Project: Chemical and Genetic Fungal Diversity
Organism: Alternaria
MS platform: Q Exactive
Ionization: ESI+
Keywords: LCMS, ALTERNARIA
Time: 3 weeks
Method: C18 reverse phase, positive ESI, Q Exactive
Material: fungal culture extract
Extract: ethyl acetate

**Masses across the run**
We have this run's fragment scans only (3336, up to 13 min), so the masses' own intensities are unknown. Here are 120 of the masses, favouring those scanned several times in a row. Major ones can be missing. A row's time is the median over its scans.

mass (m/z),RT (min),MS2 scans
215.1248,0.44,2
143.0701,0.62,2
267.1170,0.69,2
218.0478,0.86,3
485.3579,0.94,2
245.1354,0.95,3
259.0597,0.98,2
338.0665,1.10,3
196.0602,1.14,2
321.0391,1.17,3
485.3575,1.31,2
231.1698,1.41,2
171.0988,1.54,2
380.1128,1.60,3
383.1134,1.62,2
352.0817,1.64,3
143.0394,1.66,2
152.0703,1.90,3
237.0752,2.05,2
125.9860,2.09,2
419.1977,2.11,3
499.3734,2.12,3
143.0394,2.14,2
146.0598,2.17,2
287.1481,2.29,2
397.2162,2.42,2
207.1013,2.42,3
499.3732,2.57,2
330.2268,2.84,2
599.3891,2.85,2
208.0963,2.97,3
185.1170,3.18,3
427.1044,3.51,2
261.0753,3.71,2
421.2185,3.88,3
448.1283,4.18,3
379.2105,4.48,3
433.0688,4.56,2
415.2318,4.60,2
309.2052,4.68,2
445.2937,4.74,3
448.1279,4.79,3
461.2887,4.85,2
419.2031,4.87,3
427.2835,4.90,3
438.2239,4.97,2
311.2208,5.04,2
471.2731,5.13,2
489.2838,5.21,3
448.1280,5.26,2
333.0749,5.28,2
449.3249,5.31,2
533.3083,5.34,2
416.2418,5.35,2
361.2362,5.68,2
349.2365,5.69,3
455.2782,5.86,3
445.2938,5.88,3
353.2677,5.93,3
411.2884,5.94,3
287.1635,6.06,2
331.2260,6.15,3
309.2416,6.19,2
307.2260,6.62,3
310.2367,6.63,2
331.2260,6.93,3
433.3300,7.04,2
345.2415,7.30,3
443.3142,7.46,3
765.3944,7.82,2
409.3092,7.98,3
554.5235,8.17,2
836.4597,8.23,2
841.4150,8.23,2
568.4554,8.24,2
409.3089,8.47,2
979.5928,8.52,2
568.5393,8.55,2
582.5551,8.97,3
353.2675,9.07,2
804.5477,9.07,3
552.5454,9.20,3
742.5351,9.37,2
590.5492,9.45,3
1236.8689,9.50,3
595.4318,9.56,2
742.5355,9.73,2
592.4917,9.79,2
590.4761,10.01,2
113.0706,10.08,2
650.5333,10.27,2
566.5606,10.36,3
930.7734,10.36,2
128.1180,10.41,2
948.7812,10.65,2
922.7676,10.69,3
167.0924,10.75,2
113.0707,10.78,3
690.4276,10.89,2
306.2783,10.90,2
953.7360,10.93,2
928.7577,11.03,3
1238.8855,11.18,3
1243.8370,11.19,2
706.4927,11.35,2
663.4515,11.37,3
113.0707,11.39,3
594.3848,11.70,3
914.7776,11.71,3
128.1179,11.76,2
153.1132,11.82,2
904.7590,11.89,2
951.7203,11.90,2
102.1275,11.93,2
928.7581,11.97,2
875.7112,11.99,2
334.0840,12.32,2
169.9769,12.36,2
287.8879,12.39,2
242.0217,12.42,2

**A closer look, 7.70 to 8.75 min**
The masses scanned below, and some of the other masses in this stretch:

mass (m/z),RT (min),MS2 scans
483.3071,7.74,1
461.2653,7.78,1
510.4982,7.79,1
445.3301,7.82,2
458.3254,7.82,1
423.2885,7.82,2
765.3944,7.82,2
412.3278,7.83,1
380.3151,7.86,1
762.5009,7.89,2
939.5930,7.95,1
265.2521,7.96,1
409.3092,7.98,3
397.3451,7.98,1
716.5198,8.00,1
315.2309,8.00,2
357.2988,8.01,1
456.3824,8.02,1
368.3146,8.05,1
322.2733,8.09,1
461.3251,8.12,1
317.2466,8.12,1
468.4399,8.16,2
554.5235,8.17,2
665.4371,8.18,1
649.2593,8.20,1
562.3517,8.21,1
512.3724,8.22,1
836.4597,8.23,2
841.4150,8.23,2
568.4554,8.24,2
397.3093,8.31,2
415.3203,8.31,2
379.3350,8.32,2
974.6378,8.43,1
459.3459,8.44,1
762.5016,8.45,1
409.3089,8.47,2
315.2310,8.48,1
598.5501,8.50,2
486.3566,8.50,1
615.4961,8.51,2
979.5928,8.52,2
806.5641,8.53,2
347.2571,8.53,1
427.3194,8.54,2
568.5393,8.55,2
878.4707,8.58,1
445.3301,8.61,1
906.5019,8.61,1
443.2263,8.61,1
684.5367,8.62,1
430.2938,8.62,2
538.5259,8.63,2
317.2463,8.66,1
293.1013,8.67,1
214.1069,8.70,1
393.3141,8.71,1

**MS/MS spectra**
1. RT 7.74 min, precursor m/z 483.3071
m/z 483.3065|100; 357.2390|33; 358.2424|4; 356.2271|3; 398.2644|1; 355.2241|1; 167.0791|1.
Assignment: Best ion formula, uncertain: C28H44NaO5+. Confidence 0.66.
Chance of each structure for C28H44O5 [M+Na]+: Chaxine D, CC(C)C(C)CCC(C)C1CCC2C(=CC(=O)OC3(C)CCC(O)CC3=O)C(=O)CCC21C: 0.23; other: 0.77
Peak assignments: 357.2390 = C21H34NaO3+; 483.3065 = C28H44NaO5+ precursor

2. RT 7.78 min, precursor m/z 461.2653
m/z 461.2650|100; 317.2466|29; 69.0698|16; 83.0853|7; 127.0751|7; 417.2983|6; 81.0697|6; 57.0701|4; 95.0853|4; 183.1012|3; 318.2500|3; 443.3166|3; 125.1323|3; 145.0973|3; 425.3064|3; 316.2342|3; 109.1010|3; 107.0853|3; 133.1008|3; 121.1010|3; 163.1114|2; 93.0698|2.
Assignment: Composition C28H38NaO4+; not identified further. Another ion of the same compound would help confirm this. Confidence 0.97.
Peak assignments: 57.0701 = C4H9+; 69.0698 = C5H9+; 81.0697 = C6H9+; 83.0853 = C6H11+; 93.0698 = C7H9+; 95.0853 = C7H11+; 107.0853 = C8H11+; 109.1010 = C8H13+; 125.1323 = C9H17+; 127.0751 = C7H11O2+; 133.1008 = C10H13+; 163.1114 = C11H15O+; 183.1012 = C10H15O3+; 317.2466 = C21H33O2+; 461.2650 = C28H38NaO4+ precursor

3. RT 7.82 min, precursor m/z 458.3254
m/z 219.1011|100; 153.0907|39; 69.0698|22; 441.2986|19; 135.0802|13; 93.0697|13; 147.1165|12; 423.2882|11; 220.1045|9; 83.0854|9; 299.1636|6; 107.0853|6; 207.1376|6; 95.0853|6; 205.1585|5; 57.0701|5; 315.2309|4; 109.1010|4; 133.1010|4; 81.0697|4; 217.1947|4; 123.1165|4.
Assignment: Composition C28H44NO4+; not identified further. Confidence 0.99.
Peak assignments: 57.0701 = C4H9+; 69.0698 = C5H9+; 83.0854 = C6H11+; 93.0697 = C7H9+; 95.0853 = C7H11+; 107.0853 = C8H11+; 109.1010 = C8H13+; 133.1010 = C10H13+; 135.0802 = C9H11O+; 147.1165 = C11H15+; 153.0907 = C9H13O2+; 205.1585 = C14H21O+; 207.1376 = C13H19O2+; 219.1011 = C13H15O3+; 299.1636 = C19H23O3+; 315.2309 = C21H31O2+; 423.2882 = C28H39O3+ (loss of H2O + NH3); 441.2986 = C28H41O4+ (loss of NH3)

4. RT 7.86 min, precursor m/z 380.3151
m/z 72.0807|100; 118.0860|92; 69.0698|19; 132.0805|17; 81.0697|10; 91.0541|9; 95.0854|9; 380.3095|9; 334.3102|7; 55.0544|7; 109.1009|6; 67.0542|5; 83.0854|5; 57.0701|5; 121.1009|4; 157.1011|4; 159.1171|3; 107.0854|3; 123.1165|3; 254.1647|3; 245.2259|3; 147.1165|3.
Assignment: C23H42NO3+; most likely C23H41NO3 as [M+H]+. No structure assigned. Confidence 0.94. Likely class: Carboxylic acids and derivatives.
Peak assignments: 55.0544 = C4H7+; 57.0701 = C4H9+; 67.0542 = C5H7+; 69.0698 = C5H9+; 72.0807 = C4H10N+; 81.0697 = C6H9+; 83.0854 = C6H11+; 91.0541 = C7H7+; 95.0854 = C7H11+; 109.1009 = C8H13+; 118.0860 = C5H12NO2+; 132.0805 = C9H10N+; 334.3102 = C22H40NO+ (loss of CH2O2)

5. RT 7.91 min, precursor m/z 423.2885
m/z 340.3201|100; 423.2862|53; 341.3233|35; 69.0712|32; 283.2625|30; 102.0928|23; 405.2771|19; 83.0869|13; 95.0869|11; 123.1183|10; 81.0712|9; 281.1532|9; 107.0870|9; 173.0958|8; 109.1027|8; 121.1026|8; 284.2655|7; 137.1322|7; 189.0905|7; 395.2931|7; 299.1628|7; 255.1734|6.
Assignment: Composition C28H39O3+; not identified further. A better scan would help confirm this.

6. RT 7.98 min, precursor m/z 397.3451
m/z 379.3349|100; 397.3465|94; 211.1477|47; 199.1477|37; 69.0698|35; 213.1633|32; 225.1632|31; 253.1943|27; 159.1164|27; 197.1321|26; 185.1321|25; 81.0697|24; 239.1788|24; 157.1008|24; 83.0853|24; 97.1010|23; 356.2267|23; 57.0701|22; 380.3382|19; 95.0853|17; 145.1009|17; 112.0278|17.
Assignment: Composition C28H45O+; not identified further. Confidence 0.96. Likely class: Steroids and steroid derivatives. A better scan would help confirm this.
Peak assignments: 57.0701 = C4H9+; 69.0698 = C5H9+; 81.0697 = C6H9+; 83.0853 = C6H11+; 95.0853 = C7H11+; 97.1010 = C7H13+; 145.1009 = C11H13+; 157.1008 = C12H13+; 159.1164 = C12H15+; 185.1321 = C14H17+; 197.1321 = C15H17+; 199.1477 = C15H19+; 211.1477 = C16H19+; 213.1633 = C16H21+; 225.1632 = C17H21+; 239.1788 = C18H23+; 253.1943 = C19H25+; 379.3349 = C28H43+ (loss of H2O); 397.3465 = C28H45O+ precursor

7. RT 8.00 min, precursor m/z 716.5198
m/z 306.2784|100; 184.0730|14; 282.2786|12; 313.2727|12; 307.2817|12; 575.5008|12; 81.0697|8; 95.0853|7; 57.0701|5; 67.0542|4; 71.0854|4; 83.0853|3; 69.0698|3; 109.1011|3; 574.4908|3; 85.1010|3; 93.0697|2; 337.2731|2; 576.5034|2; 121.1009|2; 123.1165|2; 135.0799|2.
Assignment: Composition C39H75NO8P+; not identified further. Confidence 0.96. Likely class: Glycerophospholipids.
Peak assignments: 57.0701 = C4H9+; 67.0542 = C5H7+; 81.0697 = C6H9+; 95.0853 = C7H11+; 184.0730 = C5H15NO4P+; 282.2786 = C18H36NO+; 306.2784 = C20H36NO+; 313.2727 = C19H37O3+; 575.5008 = C37H67O4+

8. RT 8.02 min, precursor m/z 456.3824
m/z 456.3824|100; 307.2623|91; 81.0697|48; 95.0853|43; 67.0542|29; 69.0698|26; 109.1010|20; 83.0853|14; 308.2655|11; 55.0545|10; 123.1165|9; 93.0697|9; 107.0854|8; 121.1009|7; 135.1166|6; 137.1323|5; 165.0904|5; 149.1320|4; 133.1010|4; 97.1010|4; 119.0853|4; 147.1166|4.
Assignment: Best ion formula, uncertain: C30H50NO2+. Confidence 0.78.
Peak assignments: 55.0545 = C4H7+; 67.0542 = C5H7+; 69.0698 = C5H9+; 81.0697 = C6H9+; 83.0853 = C6H11+; 93.0697 = C7H9+; 95.0853 = C7H11+; 97.1010 = C7H13+; 107.0854 = C8H11+; 109.1010 = C8H13+; 119.0853 = C9H11+; 123.1165 = C9H15+; 133.1010 = C10H13+; 135.1166 = C10H15+; 137.1323 = C10H17+; 147.1166 = C11H15+; 149.1320 = C11H17+; 165.0904 = C10H13O2+; 307.2623 = C20H35O2+; 456.3824 = C30H50NO2+ precursor

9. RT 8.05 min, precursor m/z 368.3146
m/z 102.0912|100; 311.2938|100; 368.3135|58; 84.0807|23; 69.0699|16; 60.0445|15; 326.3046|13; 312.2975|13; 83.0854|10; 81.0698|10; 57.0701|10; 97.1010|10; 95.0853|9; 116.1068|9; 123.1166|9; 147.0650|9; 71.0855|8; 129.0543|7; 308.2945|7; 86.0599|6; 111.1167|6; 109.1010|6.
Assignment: Composition C22H42NO3+; not identified further. Confidence 0.98.
Peak assignments: 57.0701 = C4H9+; 60.0445 = C2H6NO+; 69.0699 = C5H9+; 71.0855 = C5H11+; 81.0698 = C6H9+; 83.0854 = C6H11+; 84.0807 = C5H10N+; 86.0599 = C4H8NO+; 95.0853 = C7H11+; 97.1010 = C7H13+; 102.0912 = C5H12NO+; 109.1010 = C8H13+; 111.1167 = C8H15+; 116.1068 = C6H14NO+; 123.1166 = C9H15+; 129.0543 = C6H9O3+; 308.2945 = C20H38NO+ (loss of C2H4O2); 311.2938 = C20H39O2+ (loss of C2H3NO); 326.3046 = C20H40NO2+ (loss of C2H2O); 368.3135 = C22H42NO3+ precursor

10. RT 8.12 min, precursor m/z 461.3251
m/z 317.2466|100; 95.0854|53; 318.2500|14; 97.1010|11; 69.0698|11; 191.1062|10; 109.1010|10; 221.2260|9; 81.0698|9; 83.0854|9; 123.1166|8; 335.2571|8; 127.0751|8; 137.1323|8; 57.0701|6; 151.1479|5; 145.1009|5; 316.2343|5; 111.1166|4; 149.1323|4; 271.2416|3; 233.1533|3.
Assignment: C28H45O5+; most likely C28H44O5 as [M+H]+. No structure assigned. Confidence 0.81.
Chance of each structure for C28H44O5 [M+H]+: Chaxine D, CC(C)C(C)CCC(C)C1CCC2C(=CC(=O)OC3(C)CCC(O)CC3=O)C(=O)CCC21C: 0.37; other: 0.63
Peak assignments: 57.0701 = C4H9+; 69.0698 = C5H9+; 81.0698 = C6H9+; 83.0854 = C6H11+; 95.0854 = C7H11+; 97.1010 = C7H13+; 109.1010 = C8H13+; 123.1166 = C9H15+; 127.0751 = C7H11O2+; 137.1323 = C10H17+; 145.1009 = C11H13+; 151.1479 = C11H19+; 191.1062 = C12H15O2+; 221.2260 = C16H29+; 317.2466 = C21H33O2+; 335.2571 = C21H35O3+

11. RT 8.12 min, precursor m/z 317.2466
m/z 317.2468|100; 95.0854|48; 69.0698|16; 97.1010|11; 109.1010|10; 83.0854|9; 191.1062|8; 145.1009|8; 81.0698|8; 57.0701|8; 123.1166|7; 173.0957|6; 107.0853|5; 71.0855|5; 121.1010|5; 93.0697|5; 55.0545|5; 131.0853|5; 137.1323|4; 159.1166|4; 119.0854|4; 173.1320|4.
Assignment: Composition C21H33O2+; not identified further. Confidence 0.99.
Peak assignments: 55.0545 = C4H7+; 57.0701 = C4H9+; 69.0698 = C5H9+; 71.0855 = C5H11+; 81.0698 = C6H9+; 83.0854 = C6H11+; 93.0697 = C7H9+; 95.0854 = C7H11+; 97.1010 = C7H13+; 107.0853 = C8H11+; 109.1010 = C8H13+; 119.0854 = C9H11+; 123.1166 = C9H15+; 131.0853 = C10H11+; 137.1323 = C10H17+; 145.1009 = C11H13+; 159.1166 = C12H15+; 173.0957 = C12H13O+; 173.1320 = C13H17+; 191.1062 = C12H15O2+; 317.2468 = C21H33O2+ precursor

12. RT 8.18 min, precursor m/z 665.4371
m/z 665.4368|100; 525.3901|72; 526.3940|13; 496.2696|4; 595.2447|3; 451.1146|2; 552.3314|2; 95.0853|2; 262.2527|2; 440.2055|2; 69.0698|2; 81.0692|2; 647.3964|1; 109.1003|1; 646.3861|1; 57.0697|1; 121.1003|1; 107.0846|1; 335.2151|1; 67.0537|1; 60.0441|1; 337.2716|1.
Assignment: Composition C39H62NaO7+; not identified further. Another ion of the same compound would help confirm this. Confidence 0.96.
Peak assignments: 525.3901 = C32H54NaO4+; 665.4368 = C39H62NaO7+ precursor

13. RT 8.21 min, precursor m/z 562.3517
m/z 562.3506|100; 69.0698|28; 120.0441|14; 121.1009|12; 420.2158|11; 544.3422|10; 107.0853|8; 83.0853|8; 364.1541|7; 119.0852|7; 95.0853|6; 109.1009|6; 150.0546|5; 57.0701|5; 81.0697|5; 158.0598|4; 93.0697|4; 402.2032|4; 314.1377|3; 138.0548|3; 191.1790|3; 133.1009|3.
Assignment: The ion is best explained as C35H48NO5+.
Peak assignments: 57.0701 = C4H9+; 69.0698 = C5H9+; 81.0697 = C6H9+; 83.0853 = C6H11+; 93.0697 = C7H9+; 95.0853 = C7H11+; 107.0853 = C8H11+; 109.1009 = C8H13+; 119.0852 = C9H11+; 120.0441 = C7H6NO+; 133.1009 = C10H13+; 138.0548 = C7H8NO2+; 150.0546 = C8H8NO2+; 158.0598 = C10H8NO+; 191.1790 = C14H23+; 314.1377 = C18H20NO4+; 364.1541 = C22H22NO4+; 420.2158 = C26H30NO4+; 544.3422 = C35H46NO4+ (loss of H2O); 562.3506 = C35H48NO5+ precursor

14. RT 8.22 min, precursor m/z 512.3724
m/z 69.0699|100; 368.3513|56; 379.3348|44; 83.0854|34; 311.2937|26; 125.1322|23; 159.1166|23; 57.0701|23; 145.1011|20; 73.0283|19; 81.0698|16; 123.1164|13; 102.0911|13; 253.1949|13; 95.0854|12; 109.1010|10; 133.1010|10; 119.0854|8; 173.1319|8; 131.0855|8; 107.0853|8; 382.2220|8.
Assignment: Best ion formula, uncertain: C32H50NO4+. Confidence 0.60.
Peak assignments: 57.0701 = C4H9+; 69.0699 = C5H9+; 73.0283 = C3H5O2+; 81.0698 = C6H9+; 83.0854 = C6H11+; 95.0854 = C7H11+; 102.0911 = C5H12NO+; 107.0853 = C8H11+; 109.1010 = C8H13+; 119.0854 = C9H11+; 123.1164 = C9H15+; 125.1322 = C9H17+; 131.0855 = C10H11+; 133.1010 = C10H13+; 145.1011 = C11H13+; 159.1166 = C12H15+; 173.1319 = C13H17+; 253.1949 = C19H25+; 311.2937 = C20H39O2+; 379.3348 = C28H43+

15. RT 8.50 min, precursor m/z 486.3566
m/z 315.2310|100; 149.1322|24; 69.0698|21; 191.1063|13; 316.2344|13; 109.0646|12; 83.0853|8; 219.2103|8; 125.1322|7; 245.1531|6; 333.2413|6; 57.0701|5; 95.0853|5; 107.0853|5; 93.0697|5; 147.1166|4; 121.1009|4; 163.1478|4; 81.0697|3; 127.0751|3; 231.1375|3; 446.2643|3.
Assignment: Best ion formula, uncertain: C30H48NO4+. Another ion of the same compound would help confirm this. Confidence 0.68.
Peak assignments: 57.0701 = C4H9+; 69.0698 = C5H9+; 83.0853 = C6H11+; 93.0697 = C7H9+; 95.0853 = C7H11+; 107.0853 = C8H11+; 109.0646 = C7H9O+; 125.1322 = C9H17+; 149.1322 = C11H17+; 191.1063 = C12H15O2+; 219.2103 = C16H27+; 245.1531 = C16H21O2+; 315.2310 = C21H31O2+; 333.2413 = C21H33O3+

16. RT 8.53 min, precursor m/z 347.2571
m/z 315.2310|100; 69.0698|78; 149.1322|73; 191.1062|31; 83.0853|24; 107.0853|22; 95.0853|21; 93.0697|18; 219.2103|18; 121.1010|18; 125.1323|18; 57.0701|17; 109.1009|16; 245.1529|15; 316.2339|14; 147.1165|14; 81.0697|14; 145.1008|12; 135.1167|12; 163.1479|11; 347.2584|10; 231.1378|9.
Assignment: Composition C22H35O3+; not identified further. Confidence 1.00.
Peak assignments: 57.0701 = C4H9+; 69.0698 = C5H9+; 81.0697 = C6H9+; 83.0853 = C6H11+; 93.0697 = C7H9+; 95.0853 = C7H11+; 107.0853 = C8H11+; 109.1009 = C8H13+; 125.1323 = C9H17+; 135.1167 = C10H15+; 145.1008 = C11H13+; 147.1165 = C11H15+; 149.1322 = C11H17+; 163.1479 = C12H19+; 191.1062 = C12H15O2+; 219.2103 = C16H27+; 231.1378 = C15H19O2+; 245.1529 = C16H21O2+; 315.2310 = C21H31O2+ (loss of CH4O); 347.2584 = C22H35O3+ precursor

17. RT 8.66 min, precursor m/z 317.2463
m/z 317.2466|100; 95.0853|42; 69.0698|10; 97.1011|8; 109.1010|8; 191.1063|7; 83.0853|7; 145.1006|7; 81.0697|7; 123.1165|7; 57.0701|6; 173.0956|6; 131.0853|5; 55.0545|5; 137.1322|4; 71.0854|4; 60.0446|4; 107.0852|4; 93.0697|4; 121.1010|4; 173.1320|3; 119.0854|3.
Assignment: Composition C21H33O2+; not identified further. Confidence 0.99.
Peak assignments: 55.0545 = C4H7+; 57.0701 = C4H9+; 69.0698 = C5H9+; 71.0854 = C5H11+; 81.0697 = C6H9+; 83.0853 = C6H11+; 93.0697 = C7H9+; 95.0853 = C7H11+; 97.1011 = C7H13+; 107.0852 = C8H11+; 109.1010 = C8H13+; 119.0854 = C9H11+; 123.1165 = C9H15+; 131.0853 = C10H11+; 137.1322 = C10H17+; 145.1006 = C11H13+; 173.0956 = C12H13O+; 173.1320 = C13H17+; 191.1063 = C12H15O2+; 317.2466 = C21H33O2+ precursor

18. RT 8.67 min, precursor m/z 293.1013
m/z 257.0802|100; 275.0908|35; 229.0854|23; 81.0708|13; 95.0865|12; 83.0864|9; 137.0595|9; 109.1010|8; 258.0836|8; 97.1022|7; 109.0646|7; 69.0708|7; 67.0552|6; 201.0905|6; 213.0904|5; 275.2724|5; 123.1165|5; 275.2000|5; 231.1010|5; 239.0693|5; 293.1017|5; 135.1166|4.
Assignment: Formula C15H16O6, ion [M+H]+. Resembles Altenuene (COc1cc(O)c2c(c1)C1=CC(O)C(O)CC1(C)OC2=O) but not peak for peak; possibly an isomer. Class: Benzopyrans.
Peak assignments: 201.0905 = C13H13O2+ (loss of C2H4O4); 213.0904 = C14H13O2+ (loss of CH4O4); 229.0854 = C14H13O3+ (loss of CH2O2 + H2O); 231.1010 = C14H15O3+ (loss of CH2O3); 239.0693 = C15H11O3+ (loss of 3 H2O); 257.0802 = C15H13O4+ (loss of 2 H2O); 275.0908 = C15H15O5+ (loss of H2O); 293.1017 = C15H17O6+ precursor

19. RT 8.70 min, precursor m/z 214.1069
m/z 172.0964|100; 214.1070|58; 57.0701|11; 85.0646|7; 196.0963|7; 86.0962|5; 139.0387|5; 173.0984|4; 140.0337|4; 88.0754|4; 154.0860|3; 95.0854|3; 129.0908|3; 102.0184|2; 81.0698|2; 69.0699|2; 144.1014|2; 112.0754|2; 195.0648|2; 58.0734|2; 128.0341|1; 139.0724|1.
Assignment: Composition C10H16NO4+; not identified further. Confidence 1.00.
Peak assignments: 57.0701 = C4H9+; 85.0646 = C5H9O+; 86.0962 = C5H12N+; 139.0387 = C7H7O3+ (loss of C3H9NO); 140.0337 = C6H6NO3+ (loss of C4H10O); 172.0964 = C8H14NO3+ (loss of C2H2O); 196.0963 = C10H14NO3+ (loss of H2O); 214.1070 = C10H16NO4+ precursor

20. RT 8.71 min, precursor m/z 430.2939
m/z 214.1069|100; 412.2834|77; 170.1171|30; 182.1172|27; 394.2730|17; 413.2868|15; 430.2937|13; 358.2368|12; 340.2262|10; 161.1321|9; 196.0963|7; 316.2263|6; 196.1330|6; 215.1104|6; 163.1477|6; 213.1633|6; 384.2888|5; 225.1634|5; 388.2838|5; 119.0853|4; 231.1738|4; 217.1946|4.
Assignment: Level 2: C26H39NO4 | [M+H]+ | CCC(C)c1c(O)c(C(=O)C2C3C(C)CC(C)CC3C=CC2C2(C)OC2C)c(O)n1C.
Peak assignments: 119.0853 = C9H11+; 161.1321 = C12H17+; 163.1477 = C12H19+; 170.1171 = C9H16NO2+ (*c1c(O)c(C(C)CC)n(C)c1O); 182.1172 = C10H16NO2+; 196.0963 = C10H14NO3+ (*C(=O)c1c(O)c(C(C)CC)n(C)c1O); 196.1330 = C11H18NO2+; 213.1633 = C16H21+; 214.1069 = C10H16NO4+; 217.1946 = C16H25+; 225.1634 = C17H21+; 231.1738 = C16H23O+; 316.2263 = C20H30NO2+; 340.2262 = C22H30NO2+ (loss of C4H10O2); 358.2368 = C22H32NO3+ (*C1C=CC2CC(C)CC(C)C2C1C(=O)c1c(O)c(C(C)CC)n(C)c1O); 384.2888 = C25H38NO2+ (loss of CH2O2); 388.2838 = C24H38NO3+ (loss of C2H2O); 394.2730 = C26H36NO2+ (loss of 2 H2O); 412.2834 = C26H38NO3+ (loss of H2O); 430.2937 = C26H40NO4+ precursor

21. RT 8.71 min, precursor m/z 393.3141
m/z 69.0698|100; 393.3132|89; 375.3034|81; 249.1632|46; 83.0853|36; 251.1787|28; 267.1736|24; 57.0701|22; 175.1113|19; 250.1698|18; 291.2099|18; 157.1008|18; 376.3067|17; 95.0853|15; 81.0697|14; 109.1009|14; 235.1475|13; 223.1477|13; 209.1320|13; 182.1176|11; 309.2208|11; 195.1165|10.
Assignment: Composition C28H41O+; not identified further. Confidence 0.96. Likely class: Steroids and steroid derivatives.
Peak assignments: 57.0701 = C4H9+; 69.0698 = C5H9+; 81.0697 = C6H9+; 83.0853 = C6H11+; 95.0853 = C7H11+; 109.1009 = C8H13+; 157.1008 = C12H13+; 175.1113 = C12H15O+; 195.1165 = C15H15+; 209.1320 = C16H17+; 223.1477 = C17H19+; 235.1475 = C18H19+; 249.1632 = C19H21+; 251.1787 = C19H23+; 267.1736 = C19H23O+; 291.2099 = C22H27+; 309.2208 = C22H29O+ (loss of C6H12); 375.3034 = C28H39+ (loss of H2O); 393.3132 = C28H41O+ precursor

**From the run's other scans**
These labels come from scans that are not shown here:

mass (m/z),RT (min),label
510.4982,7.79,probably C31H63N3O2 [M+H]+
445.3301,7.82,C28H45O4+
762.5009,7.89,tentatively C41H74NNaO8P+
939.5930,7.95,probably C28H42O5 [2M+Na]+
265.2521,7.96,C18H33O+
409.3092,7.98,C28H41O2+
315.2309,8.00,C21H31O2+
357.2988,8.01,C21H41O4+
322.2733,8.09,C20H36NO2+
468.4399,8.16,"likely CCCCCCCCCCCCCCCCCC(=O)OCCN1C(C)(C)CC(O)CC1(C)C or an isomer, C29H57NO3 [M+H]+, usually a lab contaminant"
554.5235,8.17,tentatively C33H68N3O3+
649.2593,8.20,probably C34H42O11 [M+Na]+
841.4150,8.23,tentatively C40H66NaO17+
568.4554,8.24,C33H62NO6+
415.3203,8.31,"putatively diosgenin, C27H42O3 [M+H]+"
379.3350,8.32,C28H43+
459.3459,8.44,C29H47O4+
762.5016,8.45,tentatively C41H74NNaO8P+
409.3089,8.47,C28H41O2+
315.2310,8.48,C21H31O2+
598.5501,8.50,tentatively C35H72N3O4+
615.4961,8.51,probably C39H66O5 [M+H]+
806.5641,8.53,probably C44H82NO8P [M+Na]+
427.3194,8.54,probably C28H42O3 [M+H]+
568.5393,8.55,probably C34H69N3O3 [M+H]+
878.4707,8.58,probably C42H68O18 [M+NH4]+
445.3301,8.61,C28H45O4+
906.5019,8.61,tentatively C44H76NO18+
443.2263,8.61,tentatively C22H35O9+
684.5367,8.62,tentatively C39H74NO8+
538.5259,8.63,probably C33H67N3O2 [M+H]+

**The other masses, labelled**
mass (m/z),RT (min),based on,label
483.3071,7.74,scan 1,tentatively C28H44NaO5+
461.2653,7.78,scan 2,probably C28H38NaO4+
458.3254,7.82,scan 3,C28H44NO4+
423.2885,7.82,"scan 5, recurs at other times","probably C28H39O3+ (perhaps background, or a peak's tail)"
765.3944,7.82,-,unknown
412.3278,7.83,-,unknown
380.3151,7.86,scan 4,probably C23H41NO3 [M+H]+
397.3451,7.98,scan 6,probably C28H45O+
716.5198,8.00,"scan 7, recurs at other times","C39H75NO8P+ (perhaps background, or a peak's tail)"
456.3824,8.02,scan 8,tentatively C30H50NO2+
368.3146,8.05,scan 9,C22H42NO3+
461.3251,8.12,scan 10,probably C28H44O5 [M+H]+
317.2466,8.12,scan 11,C21H33O2+
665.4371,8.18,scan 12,probably C39H62NaO7+
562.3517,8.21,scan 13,C35H48NO5+
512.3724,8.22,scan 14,tentatively C32H50NO4+
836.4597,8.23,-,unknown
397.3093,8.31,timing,probably [M+H-H2O]+ of the molecule that gives 415.3203 (putatively diosgenin)
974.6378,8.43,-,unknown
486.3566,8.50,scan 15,tentatively C30H48NO4+
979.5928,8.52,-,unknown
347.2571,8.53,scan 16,C22H35O3+
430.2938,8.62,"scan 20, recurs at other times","putatively CCC(C)c1c(O)c(C(=O)C2C3C(C)CC(C)CC3C=CC2C2(C)OC2C)c(O)n1C, C26H39NO4 [M+H]+ (perhaps background, or a peak's tail)"
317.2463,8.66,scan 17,C21H33O2+
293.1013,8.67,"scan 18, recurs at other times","tentatively Altenuene or an isomer, C15H16O6 [M+H]+ (perhaps background, or a peak's tail)"
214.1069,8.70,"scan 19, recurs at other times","C10H16NO4+ (perhaps background, or a peak's tail)"
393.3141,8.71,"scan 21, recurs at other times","C28H41O+ (perhaps background, or a peak's tail)"

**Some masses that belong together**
- At 8.31 min, 2 masses probably come from one molecule, putatively diosgenin (C27H42O3): 415.3203 [M+H]+ and 397.3093 [M+H-H2O]+.